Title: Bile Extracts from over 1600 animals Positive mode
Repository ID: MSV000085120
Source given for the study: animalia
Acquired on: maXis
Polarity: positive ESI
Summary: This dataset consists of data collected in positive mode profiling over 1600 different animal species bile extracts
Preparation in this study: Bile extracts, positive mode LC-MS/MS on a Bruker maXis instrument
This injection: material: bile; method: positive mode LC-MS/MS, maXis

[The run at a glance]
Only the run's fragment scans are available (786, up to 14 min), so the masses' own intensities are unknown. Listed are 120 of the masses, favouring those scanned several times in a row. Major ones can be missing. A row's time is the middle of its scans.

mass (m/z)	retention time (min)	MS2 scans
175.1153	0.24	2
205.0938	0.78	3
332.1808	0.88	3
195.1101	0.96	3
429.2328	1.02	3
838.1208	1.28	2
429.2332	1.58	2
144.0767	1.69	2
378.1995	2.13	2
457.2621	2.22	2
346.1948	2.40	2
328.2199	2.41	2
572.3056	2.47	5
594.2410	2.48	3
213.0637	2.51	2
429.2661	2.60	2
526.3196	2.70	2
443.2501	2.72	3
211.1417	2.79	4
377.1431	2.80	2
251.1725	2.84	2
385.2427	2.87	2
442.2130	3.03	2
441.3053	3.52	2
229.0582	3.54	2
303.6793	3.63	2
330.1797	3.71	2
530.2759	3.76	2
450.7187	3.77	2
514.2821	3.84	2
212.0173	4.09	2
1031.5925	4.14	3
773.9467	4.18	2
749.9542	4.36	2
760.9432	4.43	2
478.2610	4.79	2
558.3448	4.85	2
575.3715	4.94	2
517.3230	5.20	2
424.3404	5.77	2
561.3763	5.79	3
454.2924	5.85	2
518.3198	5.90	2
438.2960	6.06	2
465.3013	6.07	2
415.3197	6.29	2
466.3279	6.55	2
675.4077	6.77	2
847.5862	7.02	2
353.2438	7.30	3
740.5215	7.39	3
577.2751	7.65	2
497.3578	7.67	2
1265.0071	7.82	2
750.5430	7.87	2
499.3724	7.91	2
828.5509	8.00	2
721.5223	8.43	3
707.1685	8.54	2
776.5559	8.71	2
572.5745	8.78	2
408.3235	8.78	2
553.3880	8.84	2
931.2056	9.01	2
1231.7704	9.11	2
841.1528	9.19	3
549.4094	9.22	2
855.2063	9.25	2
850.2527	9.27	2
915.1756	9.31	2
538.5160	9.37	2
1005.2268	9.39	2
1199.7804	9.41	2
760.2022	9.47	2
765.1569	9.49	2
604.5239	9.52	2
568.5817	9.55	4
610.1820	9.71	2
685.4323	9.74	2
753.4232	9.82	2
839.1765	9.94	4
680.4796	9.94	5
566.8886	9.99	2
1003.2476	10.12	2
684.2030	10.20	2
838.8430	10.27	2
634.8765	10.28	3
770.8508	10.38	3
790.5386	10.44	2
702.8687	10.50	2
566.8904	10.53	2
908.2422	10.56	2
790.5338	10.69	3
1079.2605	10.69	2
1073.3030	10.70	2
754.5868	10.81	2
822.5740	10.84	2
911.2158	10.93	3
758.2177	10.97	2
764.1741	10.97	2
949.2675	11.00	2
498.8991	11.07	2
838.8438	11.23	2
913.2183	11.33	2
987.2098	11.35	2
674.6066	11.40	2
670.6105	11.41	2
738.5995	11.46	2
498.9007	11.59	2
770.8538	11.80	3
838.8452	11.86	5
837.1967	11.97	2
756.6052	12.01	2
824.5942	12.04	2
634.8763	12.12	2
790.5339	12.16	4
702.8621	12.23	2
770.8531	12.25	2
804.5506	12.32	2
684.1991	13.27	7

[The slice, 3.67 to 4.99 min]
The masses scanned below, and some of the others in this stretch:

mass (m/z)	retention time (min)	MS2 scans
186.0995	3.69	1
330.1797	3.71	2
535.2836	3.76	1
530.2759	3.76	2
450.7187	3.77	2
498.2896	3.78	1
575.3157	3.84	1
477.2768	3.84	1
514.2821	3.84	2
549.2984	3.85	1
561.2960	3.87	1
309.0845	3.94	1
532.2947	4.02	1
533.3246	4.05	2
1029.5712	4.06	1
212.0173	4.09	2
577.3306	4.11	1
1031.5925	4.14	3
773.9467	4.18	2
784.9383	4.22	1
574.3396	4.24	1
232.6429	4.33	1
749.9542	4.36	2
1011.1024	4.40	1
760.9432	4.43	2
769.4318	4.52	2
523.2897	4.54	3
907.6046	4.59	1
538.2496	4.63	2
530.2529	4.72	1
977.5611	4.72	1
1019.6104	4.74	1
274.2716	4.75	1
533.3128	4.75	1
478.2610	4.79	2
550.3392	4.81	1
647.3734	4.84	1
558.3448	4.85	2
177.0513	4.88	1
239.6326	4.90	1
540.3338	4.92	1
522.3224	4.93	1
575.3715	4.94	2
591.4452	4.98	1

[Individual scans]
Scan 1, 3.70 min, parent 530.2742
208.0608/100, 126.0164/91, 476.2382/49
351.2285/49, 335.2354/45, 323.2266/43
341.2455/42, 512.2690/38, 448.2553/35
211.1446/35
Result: Best ion formula, uncertain: C26H44NO8S+. Confidence 0.76. Class: Steroids and steroid derivatives.
Assigned peaks:
  126.0164 = C5H4NO3+
  208.0608 = C7H14NO4S+
  211.1446 = C16H19+
  476.2382 = C26H38NO5S+ (loss of 3 H2O)

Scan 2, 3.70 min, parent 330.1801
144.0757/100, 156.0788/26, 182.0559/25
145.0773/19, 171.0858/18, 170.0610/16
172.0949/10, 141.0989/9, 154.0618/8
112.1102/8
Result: Best ion formula, uncertain: C18H24N3O3+. Confidence 0.52.
Ranked candidates for C18H23N3O3 [M+H]+:
  CCC(C)C(NC(=O)N1CCc2c([nH]c3ccccc23)C1)C(=O)O 0.07
  COC(=O)C(NC(=O)N1CCc2c([nH]c3ccccc23)C1)C(C)C 0.05
  other 0.88
Assigned peaks:
  112.1102 = C7H14N+
  144.0757 = C5H10N3O2+
  154.0618 = C11H8N+
  156.0788 = C11H10N+
  172.0949 = C8H14NO3+
  182.0559 = C7H8N3O3+

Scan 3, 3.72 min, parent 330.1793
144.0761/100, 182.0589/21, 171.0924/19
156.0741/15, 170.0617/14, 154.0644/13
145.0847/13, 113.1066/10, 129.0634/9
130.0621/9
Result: Best ion formula, uncertain: C18H24N3O3+. This ion alone may not settle the call. Confidence 0.51.
Assigned peaks:
  113.1066 = C6H13N2+
  129.0634 = C5H9N2O2+
  130.0621 = C9H8N+
  144.0761 = C5H10N3O2+
  145.0847 = C7H13O3+
  154.0644 = C11H8N+
  156.0741 = C6H10N3O2+
  182.0589 = C12H8NO+

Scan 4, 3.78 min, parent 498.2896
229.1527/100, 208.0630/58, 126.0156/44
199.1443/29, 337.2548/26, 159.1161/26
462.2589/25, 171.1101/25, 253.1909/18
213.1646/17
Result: Ion formula C26H44NO6S+; adduct and structure open. Confidence 1.00. Class: Steroids and steroid derivatives.
Assigned peaks:
  126.0156 = C5H4NO3+
  159.1161 = C12H15+
  199.1443 = C15H19+
  208.0630 = C7H14NO4S+
  213.1646 = C13H25S+
  253.1909 = C19H25+
  462.2589 = C26H40NO4S+ (loss of 2 H2O)

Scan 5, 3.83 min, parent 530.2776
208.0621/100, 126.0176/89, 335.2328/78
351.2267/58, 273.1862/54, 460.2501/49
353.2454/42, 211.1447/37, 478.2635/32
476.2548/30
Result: Ion formula C26H44NO8S+; adduct and structure open. Confidence 0.96. Class: Steroids and steroid derivatives.
Ranked candidates for C26H43NO8S [M+H]+:
  CC(C=CC(=O)NCCS(=O)(=O)O)C1CCC2C3C(O)C(O)C4CC(O)CCC4(C)C3CC(O)C12C 0.12
  CC(CCC(=O)NCCS(=O)(=O)O)C1CCC2C3C(OO)C=C4CC(O)CCC4(C)C3CC(O)C12C (in silico) 0.03
  other 0.85
Assigned peaks:
  126.0176 = C5H4NO3+
  208.0621 = C7H14NO4S+
  211.1447 = C16H19+
  273.1862 = C15H29O2S+
  335.2328 = C24H31O+
  351.2267 = C24H31O2+
  476.2548 = C26H38NO7+

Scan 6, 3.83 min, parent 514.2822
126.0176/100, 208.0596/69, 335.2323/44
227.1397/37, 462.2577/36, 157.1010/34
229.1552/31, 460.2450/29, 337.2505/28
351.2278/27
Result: C26H44NO7S+; most likely C26H43NO7S as [M+H]+. No structure assigned. Confidence 0.76. Class: Steroids and steroid derivatives.
Assigned peaks:
  126.0176 = C5H4NO3+
  157.1010 = C12H13+
  227.1397 = C16H19O+
  229.1552 = C16H21O+
  335.2323 = C24H31O+
  460.2450 = C26H38NO4S+ (loss of 3 H2O)

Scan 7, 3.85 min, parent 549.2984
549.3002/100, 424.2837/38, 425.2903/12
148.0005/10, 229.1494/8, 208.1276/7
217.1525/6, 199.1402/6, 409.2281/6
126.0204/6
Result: Tentative formulas, best first: C29H45N2O6S+ 0.10.

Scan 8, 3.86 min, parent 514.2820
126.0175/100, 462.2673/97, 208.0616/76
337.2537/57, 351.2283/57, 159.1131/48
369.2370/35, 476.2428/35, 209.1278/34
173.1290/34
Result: C26H44NO7S+; most likely C26H43NO7S as [M+H]+. No structure assigned. Confidence 0.82. Class: Steroids and steroid derivatives.
Assigned peaks:
  126.0175 = C5H4NO3+
  173.1290 = C13H17+
  208.0616 = C7H14NO4S+
  369.2370 = C24H33O3+

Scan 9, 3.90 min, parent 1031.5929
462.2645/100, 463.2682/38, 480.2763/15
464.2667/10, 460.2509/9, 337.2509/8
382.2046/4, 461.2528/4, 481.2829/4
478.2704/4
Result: Ion formula C52H91N2O14S2+; adduct and structure open. Confidence 1.00. Class: Steroids and steroid derivatives.

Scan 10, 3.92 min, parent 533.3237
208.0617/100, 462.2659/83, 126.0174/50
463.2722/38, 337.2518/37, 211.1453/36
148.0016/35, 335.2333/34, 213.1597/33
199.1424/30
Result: C26H49N2O7S+; most likely C26H45NO7S as [M+NH4]+. No structure assigned. Confidence 0.78. Class: Steroids and steroid derivatives.
Ranked candidates for C26H45NO7S [M+NH4]+:
  CC(CCC(=O)NCCS(=O)(=O)O)C1CCC2C3(O)CCC4CC(O)CCC4(C)C3CC(O)C12C 0.10
  CC(CCC(=O)NCCS(=O)(=O)O)C1CCC2(O)C3C(O)CC4CC(O)CCC4(C)C3CCC12C 0.08
  CC(CCC(=O)NCCS(=O)(=O)O)C1C(O)CC2C3C(O)CC4CC(O)CCC4(C)C3CCC21C 0.07
  Taurocholic acid, CC(CCC(=O)NCCS(=O)(=O)O)C1CCC2C3C(O)CC4CC(O)CCC4(C)C3CC(O)C12C 0.05
  CC(CCC(=O)NCCS(=O)(=O)O)C1CCC2C3C(O)CC4CC(O)CCC4(C)C3(O)CCC12C 0.04
  other 0.66
Assigned peaks:
  126.0174 = C5H4NO3+
  199.1424 = C10H19N2O2+
  208.0617 = C7H14NO4S+
  211.1453 = C16H19+
  462.2659 = C26H40NO4S+
  463.2722 = C23H43O7S+ (loss of C3H6N2)

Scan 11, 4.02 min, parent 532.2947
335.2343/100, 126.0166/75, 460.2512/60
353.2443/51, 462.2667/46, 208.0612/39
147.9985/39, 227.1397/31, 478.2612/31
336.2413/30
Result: C26H46NO8S+; most likely C26H45NO8S as [M+H]+. No structure assigned. Confidence 0.93. Class: Steroids and steroid derivatives.
Ranked candidates for C26H45NO8S [M+H]+:
  CC(CCC(=O)NCCS(=O)(=O)O)C1CCC2C3C(O)CC4C(O)C(O)CCC4(C)C3CC(O)C12C 0.05
  CC(CCC(=O)NCCS(=O)(=O)O)C1CCC2C3C(O)C(O)C4CC(O)CCC4(C)C3CC(O)C12C (in silico) 0.04
  CC(CCC(=O)NCCS(=O)(=O)O)C1CCC2(O)C3C(O)CC4CC(O)CC(O)C4(C)C3CCC12C 0.04
  other 0.87
Assigned peaks:
  126.0166 = C5H4NO3+
  208.0612 = C7H14NO4S+
  227.1397 = C16H19O+
  460.2512 = C26H38NO4S+
  478.2612 = C26H40NO5S+ (loss of 3 H2O)

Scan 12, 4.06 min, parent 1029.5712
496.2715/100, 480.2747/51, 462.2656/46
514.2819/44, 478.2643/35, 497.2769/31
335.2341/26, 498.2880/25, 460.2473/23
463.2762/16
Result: Best ion formula, uncertain: C52H87N2O14S2+. The selected precursor is its M+2 isotope peak. Confidence 0.59.

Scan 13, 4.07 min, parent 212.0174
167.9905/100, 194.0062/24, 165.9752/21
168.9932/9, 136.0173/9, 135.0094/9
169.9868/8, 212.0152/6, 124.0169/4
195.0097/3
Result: C9H10NOS2+; most likely C9H9NOS2 as [M+H]+. No structure assigned. A better scan would help confirm this. Confidence 0.91.
Ranked candidates for C9H9NOS2 [M+H]+:
  2-(1,3-benzothiazol-2-ylsulfanyl)ethanol, OCCSc1nc2ccccc2s1 0.27
  1-(1,3-benzothiazol-2-ylsulfanyl)ethanol, CC(O)Sc1nc2ccccc2s1 0.07
  other 0.66
Assigned peaks:
  165.9752 = C7H4NS2+ (loss of C2H6O)
  167.9905 = C7H6NS2+ (loss of C2H4O)
  194.0062 = C9H8NS2+ (loss of H2O)
  212.0152 = C9H10NOS2+ (precursor)

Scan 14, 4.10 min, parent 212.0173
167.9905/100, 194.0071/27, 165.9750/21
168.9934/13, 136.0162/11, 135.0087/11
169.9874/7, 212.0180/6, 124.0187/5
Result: [M+H]+ of C9H9NOS2, probably 2-(1,3-benzothiazol-2-ylsulfanyl)ethanol, OCCSc1nc2ccccc2s1. Confidence 0.73.
Ranked candidates for C9H9NOS2 [M+H]+:
  2-(1,3-benzothiazol-2-ylsulfanyl)ethanol, OCCSc1nc2ccccc2s1 0.73
  1-(1,3-benzothiazol-2-ylsulfanyl)ethanol, CC(O)Sc1nc2ccccc2s1 0.03
  2-(2,1-benzothiazol-3-ylsulfanyl)ethanol, OCCSc1snc2ccccc12 0.03
  other 0.21
Assigned peaks:
  124.0187 = C6H6NS+ (loss of C3H4OS)
  165.9750 = C7H4NS2+ (loss of C2H6O)
  167.9905 = C7H6NS2+ (loss of C2H4O)
  194.0071 = C9H8NS2+ (loss of H2O)
  212.0180 = C9H10NOS2+ (precursor)

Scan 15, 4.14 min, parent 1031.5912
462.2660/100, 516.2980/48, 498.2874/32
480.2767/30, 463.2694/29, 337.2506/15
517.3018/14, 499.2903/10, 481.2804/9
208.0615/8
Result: Ion formula C52H91N2O14S2+; adduct and structure open. Confidence 1.00. Class: Steroids and steroid derivatives.
Assigned peaks:
  208.0615 = C7H14NO4S+

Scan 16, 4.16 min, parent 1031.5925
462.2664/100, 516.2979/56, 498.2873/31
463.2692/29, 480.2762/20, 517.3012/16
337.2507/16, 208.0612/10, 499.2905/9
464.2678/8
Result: Ion formula C52H91N2O14S2+; adduct and structure open. Confidence 1.00. Class: Steroids and steroid derivatives.
Assigned peaks:
  208.0612 = C7H14NO4S+

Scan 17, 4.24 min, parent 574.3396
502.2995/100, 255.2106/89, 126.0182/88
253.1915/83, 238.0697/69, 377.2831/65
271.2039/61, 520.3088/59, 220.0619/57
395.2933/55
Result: Ion formula C29H52NO8S+; adduct and structure open. Confidence 1.00. Class: Steroids and steroid derivatives.
Assigned peaks:
  126.0182 = C5H4NO3+
  220.0619 = C8H14NO4S+
  253.1915 = C19H25+
  520.3088 = C29H46NO5S+ (loss of 3 H2O)

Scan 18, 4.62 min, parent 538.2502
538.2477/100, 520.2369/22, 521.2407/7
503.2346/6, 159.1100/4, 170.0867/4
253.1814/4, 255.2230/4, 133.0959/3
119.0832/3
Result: Tentative formulas, best first: C27H37N3NaO7+ 0.15. Mass differences fit H2O to 520.2369.

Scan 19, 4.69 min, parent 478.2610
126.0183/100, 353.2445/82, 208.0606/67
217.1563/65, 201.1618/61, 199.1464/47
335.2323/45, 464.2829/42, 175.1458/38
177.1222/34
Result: Ion formula C26H40NO5S+; adduct and structure open. Confidence 0.94. Class: Steroids and steroid derivatives.
Assigned peaks:
  126.0183 = C5H4NO3+
  175.1458 = C13H19+
  199.1464 = C15H19+
  201.1618 = C15H21+
  217.1563 = C15H21O+
  335.2323 = C24H31O+

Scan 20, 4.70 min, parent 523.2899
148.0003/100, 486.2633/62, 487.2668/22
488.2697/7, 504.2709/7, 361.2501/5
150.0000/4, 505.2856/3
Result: [M+Na]+ of C26H45NO6S; probably Taurochenodeoxycholic acid, CC(CCC(=O)NCCS(=O)(=O)O)C1CCC2C3C(O)CC4CC(O)CCC4(C)C3CCC12C or a near isomer. The selected precursor is its M+1 isotope peak. Confidence 0.74.

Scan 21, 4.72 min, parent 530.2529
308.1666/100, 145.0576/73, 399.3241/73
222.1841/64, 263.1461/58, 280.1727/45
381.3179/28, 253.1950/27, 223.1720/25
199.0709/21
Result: Small ions: 145.0576 C5H9N2O3+.

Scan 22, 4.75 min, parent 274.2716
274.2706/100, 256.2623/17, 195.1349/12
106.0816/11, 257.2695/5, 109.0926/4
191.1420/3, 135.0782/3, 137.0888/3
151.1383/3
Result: Best ion formula, uncertain: C16H36NO2+.

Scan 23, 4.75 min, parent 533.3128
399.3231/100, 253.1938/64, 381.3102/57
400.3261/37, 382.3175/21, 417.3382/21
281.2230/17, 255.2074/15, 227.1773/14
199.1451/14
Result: Level 3: C27H48O8S | [M+H]+ | CC(CCCC(C)(O)COS(=O)(=O)O)C1CCC2C3C(O)CC4CC(O)CCC4(C)C3CC(O)C12C or isomer.
Assigned peaks:
  199.1451 = C15H19+
  227.1773 = C17H23+
  255.2074 = C19H27+
  281.2230 = C21H29+
  399.3231 = C24H47O2S+
  417.3382 = C24H49O3S+

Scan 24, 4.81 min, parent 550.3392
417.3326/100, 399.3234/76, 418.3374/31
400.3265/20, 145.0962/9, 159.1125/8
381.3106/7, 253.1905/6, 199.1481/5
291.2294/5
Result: Comes out with scan 23, and the two masses fit one molecule, C27H48O8S, as [M+H]+ there and [M+NH4]+ here. Without that clue: [M+NH4]+ of C27H48O8S; probably 5b-Cyprinol sulfate, CC(CCCC(CO)COS(=O)(=O)O)C1CCC2C3C(O)CC4CC(O)CCC4(C)C3CC(O)C12C or a near isomer. Confidence 0.80. Class: Steroids and steroid derivatives.
Ranked candidates for C27H48O8S [M+NH4]+:
  5b-Cyprinol sulfate, CC(CCCC(CO)COS(=O)(=O)O)C1CCC2C3C(O)CC4CC(O)CCC4(C)C3CC(O)C12C 0.36
  CC(C)C(O)CCC(C)C1CC(OS(=O)(=O)O)C2C3CC(O)C4(O)CC(O)CCC4(C)C3CCC12C 0.05
  other 0.59
Assigned peaks:
  253.1905 = C19H25+
  381.3106 = C24H45OS+
  399.3234 = C24H47O2S+
  417.3326 = C24H49O3S+

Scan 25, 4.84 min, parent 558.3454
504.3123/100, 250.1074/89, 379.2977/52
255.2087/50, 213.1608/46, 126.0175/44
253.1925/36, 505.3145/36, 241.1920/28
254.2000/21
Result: Tentatively CC(CCCC(C)C1CCC2C3C(O)CC4CC(O)CCC4(C)C3CC(O)C12C)C(=O)NCCS(=O)(=O)O or a related isomer (C29H51NO7S, [M+H]+). Confidence 0.52. Class: Steroids and steroid derivatives.
Ranked candidates for C29H51NO7S [M+H]+:
  CC(CCCC(C)C1CCC2C3C(O)CC4CC(O)CCC4(C)C3CC(O)C12C)C(=O)NCCS(=O)(=O)O 0.27
  CC(CCCC(C)C1C(O)CC2C3C(O)CC4CC(O)CCC4(C)C3CCC21C)C(=O)NCCS(=O)(=O)O (in silico) 0.06
  CC(CCCC(C)C1CCC2C3C(O)CC4CC(O)CC(O)C4(C)C3CCC12C)C(=O)NCCS(=O)(=O)O 0.05
  other 0.62
Assigned peaks:
  126.0175 = C5H4NO3+
  213.1608 = C16H21+
  241.1920 = C18H25+
  253.1925 = C19H25+
  504.3123 = C29H46NO4S+ (loss of 3 H2O)

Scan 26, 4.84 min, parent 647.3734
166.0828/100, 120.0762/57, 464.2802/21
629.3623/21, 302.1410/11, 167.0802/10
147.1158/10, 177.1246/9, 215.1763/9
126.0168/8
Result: Best ion formula, uncertain: C36H55O10+. A better scan would help confirm this. Confidence 0.55.
Ranked candidates for C36H54O10 [M+H]+:
  CC1(C)CCC2(C(=O)O)CCC3(C)C(=CCC4C5(C)CCC(OC6OC(C(=O)O)C(O)C(O)C6O)C(C)(C=O)C5CCC43C)C2C1 0.23
  CC1(C)CCC2(C(=O)O)CCC3(C)C(=CCC4C5(C)CCC(OC6OC7C(O)C(=O)OC7C6O)C(C)(CO)C5CCC43C)C2C1O 0.04
  other 0.73
Assigned peaks:
  147.1158 = C11H15+
  177.1246 = C12H17O+
  215.1763 = C16H23+
  629.3623 = C36H53O9+ (loss of H2O)

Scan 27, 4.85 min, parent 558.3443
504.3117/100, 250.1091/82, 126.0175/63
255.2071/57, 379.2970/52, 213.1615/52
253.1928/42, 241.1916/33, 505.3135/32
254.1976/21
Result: Tentatively CC(CCCC(C)C1CCC2C3C(O)CC4CC(O)CCC4(C)C3CC(O)C12C)C(=O)NCCS(=O)(=O)O or a related isomer (C29H51NO7S, [M+H]+). Confidence 0.52. Class: Steroids and steroid derivatives.
Ranked candidates for C29H51NO7S [M+H]+:
  CC(CCCC(C)C1CCC2C3C(O)CC4CC(O)CCC4(C)C3CC(O)C12C)C(=O)NCCS(=O)(=O)O 0.27
  CC(CCCC(C)C1C(O)CC2C3C(O)CC4CC(O)CCC4(C)C3CCC21C)C(=O)NCCS(=O)(=O)O (in silico) 0.06
  CC(CCCC(C)C1CCC2C3C(O)CC4CC(O)CC(O)C4(C)C3CCC12C)C(=O)NCCS(=O)(=O)O 0.05
  other 0.62
Assigned peaks:
  126.0175 = C5H4NO3+
  213.1615 = C16H21+
  241.1916 = C18H25+
  250.1091 = C10H20NO4S+
  253.1928 = C19H25+
  255.2071 = C19H27+
  504.3117 = C29H46NO4S+ (loss of 3 H2O)

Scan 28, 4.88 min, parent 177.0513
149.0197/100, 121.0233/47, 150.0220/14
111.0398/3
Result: Best ion formula, uncertain: C8H10NaO3+. A better scan would help confirm this. Confidence 0.76.
Assigned peaks:
  121.0233 = C5H6NaO2+ (loss of C3H4O)
  149.0197 = C6H6NaO3+ (loss of C2H4)

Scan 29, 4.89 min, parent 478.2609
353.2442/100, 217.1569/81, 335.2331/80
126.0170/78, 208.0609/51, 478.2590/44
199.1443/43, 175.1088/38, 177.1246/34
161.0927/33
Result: C26H40NO5S+; most likely C26H39NO5S as [M+H]+. No structure assigned. Confidence 0.91. Class: Steroids and steroid derivatives.
Ranked candidates:
  CC(CCC(=O)NCCS(=O)(=O)O)C1CCC2C3C=CC4=CC(=O)CCC4(C)C3CCC12C as [M+H]+ (in silico) 0.17
  CC(CCC(=O)NCCS(=O)(=O)O)C1CCC2C3C(O)CC4=CC(=O)CCC4(C)C3CCC12C as [M+H-H2O]+ 0.06
  other 0.77
Assigned peaks:
  126.0170 = C5H4NO3+
  161.0927 = C11H13O+
  175.1088 = C12H15O+
  177.1246 = C12H17O+
  199.1443 = C15H19+
  208.0609 = C7H14NO4S+
  217.1569 = C15H21O+
  478.2590 = C26H40NO5S+ (precursor)

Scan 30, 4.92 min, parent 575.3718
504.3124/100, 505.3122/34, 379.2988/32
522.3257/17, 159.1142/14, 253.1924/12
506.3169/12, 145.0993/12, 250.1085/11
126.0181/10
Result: C29H55N2O7S+; most likely C29H51NO7S as [M+NH4]+. No structure assigned. Confidence 0.97. Class: Steroids and steroid derivatives.
Ranked candidates for C29H51NO7S [M+NH4]+:
  CC(CCCC(C)C1CCC2C3C(O)CC4CC(O)CCC4(C)C3CC(O)C12C)C(=O)NCCS(=O)(=O)O 0.47
  other 0.53
Assigned peaks:
  126.0181 = C5H4NO3+
  145.0993 = C11H13+
  159.1142 = C12H15+
  250.1085 = C10H20NO4S+
  253.1924 = C19H25+
  504.3124 = C29H46NO4S+
  505.3122 = C26H49O7S+ (loss of C3H6N2)

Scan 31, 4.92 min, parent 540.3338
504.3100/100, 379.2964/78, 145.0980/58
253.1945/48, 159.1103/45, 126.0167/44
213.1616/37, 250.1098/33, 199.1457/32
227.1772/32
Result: Comes out with scan 25, and the two masses fit one molecule, C29H51NO7S, as [M+H]+ there and [M+H-H2O]+ here. That would make the ion C29H50NO6S+.
Assigned peaks:
  126.0167 = C5H4NO3+
  145.0980 = C11H13+
  199.1457 = C15H19+
  213.1616 = C16H21+
  227.1772 = C17H23+
  250.1098 = C10H20NO4S+
  504.3100 = C29H46NO4S+ (loss of 2 H2O)

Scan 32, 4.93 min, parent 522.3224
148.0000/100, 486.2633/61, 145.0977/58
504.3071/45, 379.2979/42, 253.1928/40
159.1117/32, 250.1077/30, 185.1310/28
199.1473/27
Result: Elutes with scan 25, and together they fit one molecule, C29H51NO7S, as [M+H]+ there and [M+H-2H2O]+ here. That would make the ion C29H48NO5S+.
Assigned peaks:
  185.1310 = C14H17+
  253.1928 = C19H25+
  504.3071 = C29H46NO4S+ (loss of H2O)

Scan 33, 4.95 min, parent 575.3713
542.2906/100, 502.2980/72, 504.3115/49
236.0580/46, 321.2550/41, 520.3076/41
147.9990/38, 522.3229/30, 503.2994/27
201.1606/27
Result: Best ion formula, uncertain: C29H55N2O7S+. Confidence 0.88. Class: Steroids and steroid derivatives. A better scan would help confirm this.
Assigned peaks:
  201.1606 = C15H21+
  236.0580 = C8H14NO5S+
  504.3115 = C29H46NO4S+
  522.3229 = C29H48NO5S+ (loss of 2 H2O + NH3)

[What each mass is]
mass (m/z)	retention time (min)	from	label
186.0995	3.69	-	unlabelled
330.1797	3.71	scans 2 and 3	tentatively C18H24N3O3+
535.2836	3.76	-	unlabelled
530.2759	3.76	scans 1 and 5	tentatively C26H44NO8S+
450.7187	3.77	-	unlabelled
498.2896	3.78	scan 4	C26H44NO6S+
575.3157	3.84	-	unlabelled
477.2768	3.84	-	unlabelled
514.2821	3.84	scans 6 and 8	probably C26H43NO7S [M+H]+
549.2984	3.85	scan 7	unlabelled
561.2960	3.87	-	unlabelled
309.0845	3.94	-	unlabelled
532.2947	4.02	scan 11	probably C26H45NO8S [M+H]+
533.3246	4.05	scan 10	probably C26H45NO7S [M+NH4]+
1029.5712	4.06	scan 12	perhaps an isotope peak of C52H87N2O14S2+
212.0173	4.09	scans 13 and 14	likely 2-(1,3-benzothiazol-2-ylsulfanyl)ethanol, C9H9NOS2 [M+H]+, usually a lab contaminant
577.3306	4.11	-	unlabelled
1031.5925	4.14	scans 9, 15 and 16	C52H91N2O14S2+
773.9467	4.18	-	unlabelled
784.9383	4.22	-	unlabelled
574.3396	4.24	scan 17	C29H52NO8S+
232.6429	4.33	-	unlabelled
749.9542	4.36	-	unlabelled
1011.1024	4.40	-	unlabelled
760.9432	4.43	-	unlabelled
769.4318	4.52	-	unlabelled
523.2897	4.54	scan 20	perhaps an isotope peak of C26H45NNaO6S+
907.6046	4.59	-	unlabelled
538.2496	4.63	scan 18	unlabelled
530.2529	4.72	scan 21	unlabelled
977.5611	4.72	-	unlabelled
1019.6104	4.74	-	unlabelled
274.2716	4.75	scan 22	tentatively C16H36NO2+
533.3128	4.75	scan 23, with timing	tentatively CC(CCCC(C)(O)COS(=O)(=O)O)C1CCC2C3C(O)CC4CC(O)CCC4(C)C3CC(O)C12C or an isomer, C27H48O8S [M+H]+, though it may just be [M+H]+ of the molecule that gives 550.3392 (likely 5b-Cyprinol sulfate or an isomer)
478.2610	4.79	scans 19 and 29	probably C26H39NO5S [M+H]+
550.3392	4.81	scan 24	likely 5b-Cyprinol sulfate or an isomer, C27H48O8S [M+NH4]+
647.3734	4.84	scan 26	tentatively C36H55O10+
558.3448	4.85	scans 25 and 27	tentatively CC(CCCC(C)C1CCC2C3C(O)CC4CC(O)CCC4(C)C3CC(O)C12C)C(=O)NCCS(=O)(=O)O or an isomer, C29H51NO7S [M+H]+
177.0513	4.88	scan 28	tentatively C8H10NaO3+
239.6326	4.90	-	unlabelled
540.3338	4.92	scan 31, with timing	probably [M+H-H2O]+ of the molecule that gives 558.3448 (C29H51NO7S)
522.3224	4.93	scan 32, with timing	probably [M+H-2H2O]+ of the molecule that gives 558.3448 (C29H51NO7S)
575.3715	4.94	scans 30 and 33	probably C29H51NO7S [M+NH4]+
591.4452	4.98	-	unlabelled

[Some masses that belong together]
- At 4.85 min, 3 masses probably come from one molecule, tentatively CC(CCCC(C)C1CCC2C3C(O)CC4CC(O)CCC4(C)C3CC(O)C12C)C(=O)NCCS(=O)(=O)O or an isomer (C29H51NO7S): 558.3448 [M+H]+, 540.3338 [M+H-H2O]+ and 522.3224 [M+H-2H2O]+.